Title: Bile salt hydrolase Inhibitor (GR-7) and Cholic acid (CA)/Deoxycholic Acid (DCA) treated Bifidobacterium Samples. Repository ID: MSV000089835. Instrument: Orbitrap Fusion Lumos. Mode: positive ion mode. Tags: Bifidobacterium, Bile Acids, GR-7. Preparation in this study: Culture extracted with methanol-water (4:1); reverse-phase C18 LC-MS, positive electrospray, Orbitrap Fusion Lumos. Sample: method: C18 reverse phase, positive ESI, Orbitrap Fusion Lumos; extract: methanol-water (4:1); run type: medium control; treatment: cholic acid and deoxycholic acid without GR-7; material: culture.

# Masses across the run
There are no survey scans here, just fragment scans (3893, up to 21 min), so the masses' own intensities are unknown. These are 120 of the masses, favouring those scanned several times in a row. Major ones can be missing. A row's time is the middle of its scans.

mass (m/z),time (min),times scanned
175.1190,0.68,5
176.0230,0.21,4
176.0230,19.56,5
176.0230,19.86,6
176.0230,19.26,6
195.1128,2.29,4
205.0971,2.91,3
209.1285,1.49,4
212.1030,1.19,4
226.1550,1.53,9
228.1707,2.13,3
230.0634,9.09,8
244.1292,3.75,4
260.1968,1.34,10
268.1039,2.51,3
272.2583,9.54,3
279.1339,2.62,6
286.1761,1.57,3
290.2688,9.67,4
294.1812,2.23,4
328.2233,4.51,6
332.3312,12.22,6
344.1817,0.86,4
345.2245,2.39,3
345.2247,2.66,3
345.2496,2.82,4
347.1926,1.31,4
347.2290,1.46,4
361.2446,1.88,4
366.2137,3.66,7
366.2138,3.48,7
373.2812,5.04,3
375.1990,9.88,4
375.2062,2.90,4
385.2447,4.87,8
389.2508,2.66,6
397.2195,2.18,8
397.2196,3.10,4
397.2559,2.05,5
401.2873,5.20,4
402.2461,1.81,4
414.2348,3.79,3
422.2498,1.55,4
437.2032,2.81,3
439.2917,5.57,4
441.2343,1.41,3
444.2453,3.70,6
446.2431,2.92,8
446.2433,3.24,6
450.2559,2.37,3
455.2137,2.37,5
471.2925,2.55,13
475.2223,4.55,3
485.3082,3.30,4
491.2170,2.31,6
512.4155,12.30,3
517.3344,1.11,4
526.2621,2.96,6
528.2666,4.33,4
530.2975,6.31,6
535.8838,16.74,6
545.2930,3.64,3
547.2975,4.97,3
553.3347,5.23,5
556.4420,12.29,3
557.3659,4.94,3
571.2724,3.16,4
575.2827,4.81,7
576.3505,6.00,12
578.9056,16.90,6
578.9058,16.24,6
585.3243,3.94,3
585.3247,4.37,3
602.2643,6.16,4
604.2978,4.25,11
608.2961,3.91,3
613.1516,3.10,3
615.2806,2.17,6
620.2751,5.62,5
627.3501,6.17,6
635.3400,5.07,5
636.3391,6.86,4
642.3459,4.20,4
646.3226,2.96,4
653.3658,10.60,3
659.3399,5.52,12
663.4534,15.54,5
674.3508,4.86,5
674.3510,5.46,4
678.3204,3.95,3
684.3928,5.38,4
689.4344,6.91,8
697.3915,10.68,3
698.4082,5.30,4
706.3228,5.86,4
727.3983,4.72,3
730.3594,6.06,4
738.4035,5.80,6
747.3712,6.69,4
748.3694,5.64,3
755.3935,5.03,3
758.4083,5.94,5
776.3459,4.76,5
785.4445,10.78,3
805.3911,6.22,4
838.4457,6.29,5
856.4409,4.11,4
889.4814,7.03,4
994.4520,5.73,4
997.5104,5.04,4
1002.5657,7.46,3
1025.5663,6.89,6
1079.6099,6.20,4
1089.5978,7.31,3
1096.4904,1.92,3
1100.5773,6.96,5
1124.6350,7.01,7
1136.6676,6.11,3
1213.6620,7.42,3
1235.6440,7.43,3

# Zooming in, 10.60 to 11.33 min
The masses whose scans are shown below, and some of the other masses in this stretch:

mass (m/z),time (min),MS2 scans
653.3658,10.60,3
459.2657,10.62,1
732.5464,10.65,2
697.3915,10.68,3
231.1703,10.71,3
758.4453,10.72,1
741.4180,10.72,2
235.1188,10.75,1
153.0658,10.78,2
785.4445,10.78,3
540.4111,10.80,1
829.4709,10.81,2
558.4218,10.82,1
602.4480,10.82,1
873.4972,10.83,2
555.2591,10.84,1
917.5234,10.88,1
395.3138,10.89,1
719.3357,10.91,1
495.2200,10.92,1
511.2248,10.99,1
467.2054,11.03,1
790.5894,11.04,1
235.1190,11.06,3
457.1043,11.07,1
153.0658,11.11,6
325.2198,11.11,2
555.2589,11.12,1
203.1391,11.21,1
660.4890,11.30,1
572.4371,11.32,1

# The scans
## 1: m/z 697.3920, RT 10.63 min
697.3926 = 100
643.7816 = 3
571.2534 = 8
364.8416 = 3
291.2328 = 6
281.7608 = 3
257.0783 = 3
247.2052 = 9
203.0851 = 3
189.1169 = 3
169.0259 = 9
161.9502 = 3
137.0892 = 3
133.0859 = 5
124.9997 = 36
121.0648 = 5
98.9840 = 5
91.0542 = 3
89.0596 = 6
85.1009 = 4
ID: C33H62O13P+; most likely C33H61O13P as [M+H]+. No structure assigned. Estimated probability 0.75.
Assigned peaks:
- m/z 697.3926 C33H62O13P+ precursor
- m/z 257.0783 C8H18O7P+
- m/z 247.2052 C17H27O+
- m/z 203.0851 C16H11+
- m/z 169.0259 C4H10O5P+
- m/z 133.0859 C6H13O3+
- m/z 124.9997 C2H6O4P+
- m/z 121.0648 C8H9O+
- m/z 98.9840 H4O4P+
- m/z 91.0542 C7H7+
- m/z 89.0596 C4H9O2+
- m/z 85.1009 C6H13+
Chance of each structure for C33H61O13P [M+H]+:
- 0.35 CCCCCCCCCc1ccc(OCCOCCOCCOCCOCCOCCOCCOCCOCCOP(=O)(O)O)cc1
- 0.22 CCCCCCCCCc1ccccc1OCCOCCOCCOCCOCCOCCOCCOCCOCCOP(=O)(O)O
- 0.43 something else

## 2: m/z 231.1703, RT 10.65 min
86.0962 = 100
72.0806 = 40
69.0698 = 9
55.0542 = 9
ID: [M+H]+ of C11H22N2O3; a weak lead is H-Ile-Val-OH, CCC(C)C(N)C(=O)NC(C(=O)O)C(C)C or something close to it. Estimated probability 0.57. Class: Carboxylic acids and derivatives.
Assigned peaks:
- m/z 86.0962 C5H12N+
- m/z 72.0806 C4H10N+
- m/z 69.0698 C5H9+
- m/z 55.0542 C4H7+
Chance of each structure for C11H22N2O3 [M+H]+:
- 0.29 H-Ile-Val-OH, CCC(C)C(N)C(=O)NC(C(=O)O)C(C)C
- 0.06 Leucylvaline, CC(C)CC(N)C(=O)NC(C(=O)O)C(C)C
- 0.65 something else

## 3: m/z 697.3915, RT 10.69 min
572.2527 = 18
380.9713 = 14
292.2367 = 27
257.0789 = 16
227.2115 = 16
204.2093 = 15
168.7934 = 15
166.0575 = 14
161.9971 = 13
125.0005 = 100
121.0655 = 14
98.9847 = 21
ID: C33H62O13P+; most likely C33H61O13P as [M+H]+. No structure assigned. This scan alone may not settle the call. Estimated probability 0.71.
Assigned peaks:
- m/z 257.0789 C8H18O7P+
- m/z 125.0005 C2H6O4P+
- m/z 121.0655 C8H9O+
- m/z 98.9847 H4O4P+
Chance of each structure for C33H61O13P [M+H]+:
- 0.22 CCCCCCCCCc1ccc(OCCOCCOCCOCCOCCOCCOCCOCCOCCOP(=O)(O)O)cc1
- 0.14 CCCCCCCCCc1ccccc1OCCOCCOCCOCCOCCOCCOCCOCCOCCOP(=O)(O)O
- 0.64 something else

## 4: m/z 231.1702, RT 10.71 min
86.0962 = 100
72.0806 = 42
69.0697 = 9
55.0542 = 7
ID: [M+H]+ of C11H22N2O3; a weak lead is H-Ile-Val-OH, CCC(C)C(N)C(=O)NC(C(=O)O)C(C)C or something close to it. Estimated probability 0.57. Class: Carboxylic acids and derivatives.
Assigned peaks:
- m/z 86.0962 C5H12N+
- m/z 72.0806 C4H10N+
- m/z 69.0697 C5H9+
- m/z 55.0542 C4H7+
Chance of each structure for C11H22N2O3 [M+H]+:
- 0.29 H-Ile-Val-OH, CCC(C)C(N)C(=O)NC(C(=O)O)C(C)C
- 0.06 Leucylvaline, CC(C)CC(N)C(=O)NC(C(=O)O)C(C)C
- 0.65 something else

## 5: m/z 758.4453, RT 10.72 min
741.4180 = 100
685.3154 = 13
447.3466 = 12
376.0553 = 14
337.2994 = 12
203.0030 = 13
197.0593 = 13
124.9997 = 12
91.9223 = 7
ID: Mass differences fit NH3 to 741.4180.

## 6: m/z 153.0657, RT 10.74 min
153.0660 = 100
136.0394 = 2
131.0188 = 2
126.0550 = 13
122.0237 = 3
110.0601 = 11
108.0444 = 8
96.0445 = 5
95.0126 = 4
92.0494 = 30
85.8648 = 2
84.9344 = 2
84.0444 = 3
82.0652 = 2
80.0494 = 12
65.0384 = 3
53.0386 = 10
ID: Level 3: C7H8N2O2 | [M+H]+ | Cn1ccc(=O)c(C(=N)O)c1 or isomer.
Assigned peaks:
- m/z 153.0660 C7H9N2O2+ precursor
- m/z 136.0394 C7H6NO2+ (NH3 lost)
- m/z 108.0444 C6H6NO+ (CH3NO lost)
- m/z 95.0126 C5H3O2+ (C2H6N2 lost)
- m/z 92.0494 C6H6N+ (CH3NO2 lost)
- m/z 84.0444 C4H6NO+ (C3H3NO lost)
- m/z 80.0494 C5H6N+ (C2H3NO2 lost)
- m/z 53.0386 C4H5+

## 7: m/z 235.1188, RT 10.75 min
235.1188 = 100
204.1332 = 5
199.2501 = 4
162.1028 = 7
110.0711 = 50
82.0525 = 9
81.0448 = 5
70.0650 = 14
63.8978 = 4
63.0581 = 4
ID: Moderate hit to Cyclo(his-pro), O=C1NC(Cc2cnc[nH]2)C(=O)N2CCCC12; C11H14N4O2 as [M+H]+. The formula is firmer than the structure.
Assigned peaks:
- m/z 235.1188 C11H15N4O2+ precursor
- m/z 162.1028 C9H12N3+ (C2H3NO2 lost)
- m/z 110.0711 C5H8N3+
- m/z 81.0448 C4H5N2+
- m/z 70.0650 C4H8N+

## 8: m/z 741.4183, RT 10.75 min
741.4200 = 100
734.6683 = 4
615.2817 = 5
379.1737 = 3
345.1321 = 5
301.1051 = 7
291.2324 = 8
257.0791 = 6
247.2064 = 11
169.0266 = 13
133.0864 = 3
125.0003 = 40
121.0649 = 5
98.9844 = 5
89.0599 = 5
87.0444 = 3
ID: Small ions: 121.0649 C8H9O+, 89.0599 C4H9O2+, 87.0444 C4H7O2+.

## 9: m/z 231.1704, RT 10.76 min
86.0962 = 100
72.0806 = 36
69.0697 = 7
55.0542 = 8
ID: [M+H]+ of C11H22N2O3; a weak lead is H-Ile-Val-OH, CCC(C)C(N)C(=O)NC(C(=O)O)C(C)C or something close to it. Estimated probability 0.57.
Assigned peaks:
- m/z 86.0962 C5H12N+
- m/z 72.0806 C4H10N+
- m/z 69.0697 C5H9+
- m/z 55.0542 C4H7+
Chance of each structure for C11H22N2O3 [M+H]+:
- 0.29 H-Ile-Val-OH, CCC(C)C(N)C(=O)NC(C(=O)O)C(C)C
- 0.06 Leucylvaline, CC(C)CC(N)C(=O)NC(C(=O)O)C(C)C
- 0.65 something else

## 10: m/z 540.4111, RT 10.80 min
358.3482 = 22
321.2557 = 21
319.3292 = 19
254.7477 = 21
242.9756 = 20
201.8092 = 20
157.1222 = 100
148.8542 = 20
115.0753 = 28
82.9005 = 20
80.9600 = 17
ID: Best ion formula, uncertain: C27H58NO9+. Another ion of the same compound would help confirm this.

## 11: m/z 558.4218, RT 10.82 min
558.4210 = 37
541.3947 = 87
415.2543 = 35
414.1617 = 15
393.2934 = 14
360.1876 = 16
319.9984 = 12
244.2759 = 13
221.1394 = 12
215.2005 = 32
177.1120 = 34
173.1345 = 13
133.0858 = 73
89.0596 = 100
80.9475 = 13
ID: C27H60NO10+; most likely C27H56O10 as [M+NH4]+. No structure assigned. Estimated probability 0.95.
Assigned peaks:
- m/z 558.4210 C27H60NO10+ precursor
- m/z 541.3947 C27H57O10+ (NH3 lost)
- m/z 415.2543 C18H39O10+
- m/z 215.2005 C13H27O2+
- m/z 177.1120 C8H17O4+
- m/z 133.0858 C6H13O3+
- m/z 89.0596 C4H9O2+
Chance of each structure for C27H56O10 [M+NH4]+:
- 0.53 CCCCCCCCCOCCOCCOCCOCCOCCOCCOCCOCCOCCO
- 0.47 something else

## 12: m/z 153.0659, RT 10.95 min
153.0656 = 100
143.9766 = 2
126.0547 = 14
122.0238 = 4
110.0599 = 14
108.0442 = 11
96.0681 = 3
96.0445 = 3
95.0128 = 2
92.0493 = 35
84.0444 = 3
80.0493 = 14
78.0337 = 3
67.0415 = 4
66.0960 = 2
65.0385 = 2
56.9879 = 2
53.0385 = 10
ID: [M+H]+ of C7H8N2O2: N1-Methyl-2-pyridone-5-carboxamide, Cn1cc(C(N)=O)ccc1=O, or an isomer much like it. Estimated probability 0.96.
Assigned peaks:
- m/z 153.0656 C7H9N2O2+ precursor
- m/z 126.0547 C6H8NO2+ (HCN lost)
- m/z 122.0238 C6H4NO2+ (CH5N lost)
- m/z 110.0599 C6H8NO+ (HNCO lost)
- m/z 108.0442 C6H6NO+ (CH3NO lost)
- m/z 96.0445 C5H6NO+ (C2H3NO lost)
- m/z 95.0128 C5H3O2+ (C2H6N2 lost)
- m/z 92.0493 C6H6N+ (CH3NO2 lost)
- m/z 84.0444 C4H6NO+ (C3H3NO lost)
- m/z 80.0493 C5H6N+ (C2H3NO2 lost)
- m/z 78.0337 C5H4N+ (C2H5NO2 lost)
- m/z 65.0385 C5H5+ (C2H4N2O2 lost)
- m/z 53.0385 C4H5+
Chance of each structure for C7H8N2O2 [M+H]+:
- 0.47 N1-Methyl-2-pyridone-5-carboxamide, Cn1cc(C(N)=O)ccc1=O
- 0.53 something else

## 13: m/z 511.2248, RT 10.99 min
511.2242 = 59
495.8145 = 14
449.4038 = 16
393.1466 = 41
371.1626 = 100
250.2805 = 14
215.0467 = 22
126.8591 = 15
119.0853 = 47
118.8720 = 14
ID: Small ions: 119.0853 C9H11+. Tentative formulas, best first: C30H36ClO5+ 0.08.

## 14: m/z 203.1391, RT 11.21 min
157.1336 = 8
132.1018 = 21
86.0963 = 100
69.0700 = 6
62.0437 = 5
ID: C9H19N2O3+; most likely C9H18N2O3 as [M+H]+. No structure assigned. Estimated probability 0.80.
Assigned peaks:
- m/z 157.1336 C8H17N2O+ (CH2O2 lost)
- m/z 132.1018 C6H14NO2+ (C3H5NO lost)
- m/z 86.0963 C5H12N+
- m/z 69.0700 C5H9+
Chance of each structure for C9H18N2O3 [M+H]+:
- 0.19 2-(3-aminopropanoylamino)-3-methylpentanoic acid, CCC(C)C(NC(=O)CCN)C(=O)O
- 0.09 Ala-Ile, CCC(C)C(NC(=O)C(C)N)C(=O)O
- 0.07 Ala-Leu, CC(C)CC(NC(=O)C(C)N)C(=O)O
- 0.65 something else

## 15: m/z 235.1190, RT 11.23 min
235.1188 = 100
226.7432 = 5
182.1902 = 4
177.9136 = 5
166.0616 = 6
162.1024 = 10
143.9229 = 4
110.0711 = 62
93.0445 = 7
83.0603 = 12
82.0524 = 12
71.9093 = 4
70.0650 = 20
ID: [M+H]+, C11H14N4O2, O=C1NC(Cc2cnc[nH]2)C(=O)N2CCCC12, Cyclo(his-pro) [level 2].
Assigned peaks:
- m/z 235.1188 C11H15N4O2+ precursor
- m/z 166.0616 C7H8N3O2+ (C4H7N lost)
- m/z 162.1024 C9H12N3+ (C2H3NO2 lost)
- m/z 110.0711 C5H8N3+
- m/z 93.0445 C5H5N2+
- m/z 83.0603 C4H7N2+
- m/z 70.0650 C4H8N+

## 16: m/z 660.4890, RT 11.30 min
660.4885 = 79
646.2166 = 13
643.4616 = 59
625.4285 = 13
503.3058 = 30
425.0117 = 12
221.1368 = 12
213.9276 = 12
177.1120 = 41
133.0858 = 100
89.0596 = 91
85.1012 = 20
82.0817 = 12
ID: C32H70NO12+; most likely C32H66O12 as [M+NH4]+. No structure assigned. Estimated probability 0.97.
Assigned peaks:
- m/z 660.4885 C32H70NO12+ precursor
- m/z 643.4616 C32H67O12+ (NH3 lost)
- m/z 503.3058 C22H47O12+
- m/z 177.1120 C8H17O4+
- m/z 133.0858 C6H13O3+
- m/z 89.0596 C4H9O2+
- m/z 85.1012 C6H13+
Chance of each structure for C32H66O12 [M+NH4]+:
- 0.44 CCCCCCCCCCOCCOCCOCCOCCOCCOCCOCCOCCOCCOCCOCCO
- 0.56 something else

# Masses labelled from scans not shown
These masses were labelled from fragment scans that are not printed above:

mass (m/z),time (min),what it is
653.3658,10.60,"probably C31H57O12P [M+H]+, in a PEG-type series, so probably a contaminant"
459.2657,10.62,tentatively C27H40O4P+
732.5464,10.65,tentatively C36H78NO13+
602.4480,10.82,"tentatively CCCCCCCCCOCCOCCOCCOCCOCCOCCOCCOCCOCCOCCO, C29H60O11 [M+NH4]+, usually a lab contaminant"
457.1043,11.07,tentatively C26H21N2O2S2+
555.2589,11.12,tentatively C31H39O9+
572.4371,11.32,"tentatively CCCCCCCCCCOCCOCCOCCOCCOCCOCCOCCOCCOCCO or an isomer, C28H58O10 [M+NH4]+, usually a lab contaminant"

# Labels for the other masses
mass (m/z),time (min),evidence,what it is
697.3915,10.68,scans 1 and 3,"probably C33H61O13P [M+H]+, in a PEG-type series, so probably a contaminant"
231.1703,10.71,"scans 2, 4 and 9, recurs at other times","tentatively H-Ile-Val-OH or an isomer, C11H22N2O3 [M+H]+ (perhaps background, or a peak's tail)"
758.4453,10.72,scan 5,not assigned
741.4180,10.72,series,"probably an ethoxylated polymer, in a series 44.026 Da apart in neutral mass"
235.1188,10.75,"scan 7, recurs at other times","tentatively Cyclo(his-pro) or an isomer, C11H14N4O2 [M+H]+ (perhaps background, or a peak's tail)"
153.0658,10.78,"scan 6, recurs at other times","tentatively Cn1ccc(=O)c(C(=N)O)c1 or an isomer, C7H8N2O2 [M+H]+ (perhaps background, or a peak's tail)"
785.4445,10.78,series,"probably an ethoxylated polymer, in a series 44.026 Da apart in neutral mass"
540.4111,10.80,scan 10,tentatively C27H58NO9+
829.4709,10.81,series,"probably an ethoxylated polymer, in a series 44.026 Da apart in neutral mass"
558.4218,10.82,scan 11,probably C27H56O10 [M+NH4]+
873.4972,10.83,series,"probably an ethoxylated polymer, in a series 44.026 Da apart in neutral mass"
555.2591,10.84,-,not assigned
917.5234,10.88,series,"probably an ethoxylated polymer, in a series 44.026 Da apart in neutral mass"
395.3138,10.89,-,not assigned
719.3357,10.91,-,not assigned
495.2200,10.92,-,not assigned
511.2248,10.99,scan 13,not assigned
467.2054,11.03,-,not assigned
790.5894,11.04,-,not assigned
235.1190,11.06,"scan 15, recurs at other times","putatively Cyclo(his-pro), C11H14N4O2 [M+H]+ (perhaps background, or a peak's tail)"
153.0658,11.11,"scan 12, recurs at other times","N1-Methyl-2-pyridone-5-carboxamide or an isomer, C7H8N2O2 [M+H]+ (perhaps background, or a peak's tail)"
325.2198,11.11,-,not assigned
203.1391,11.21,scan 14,probably C9H18N2O3 [M+H]+
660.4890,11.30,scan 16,probably C32H66O12 [M+NH4]+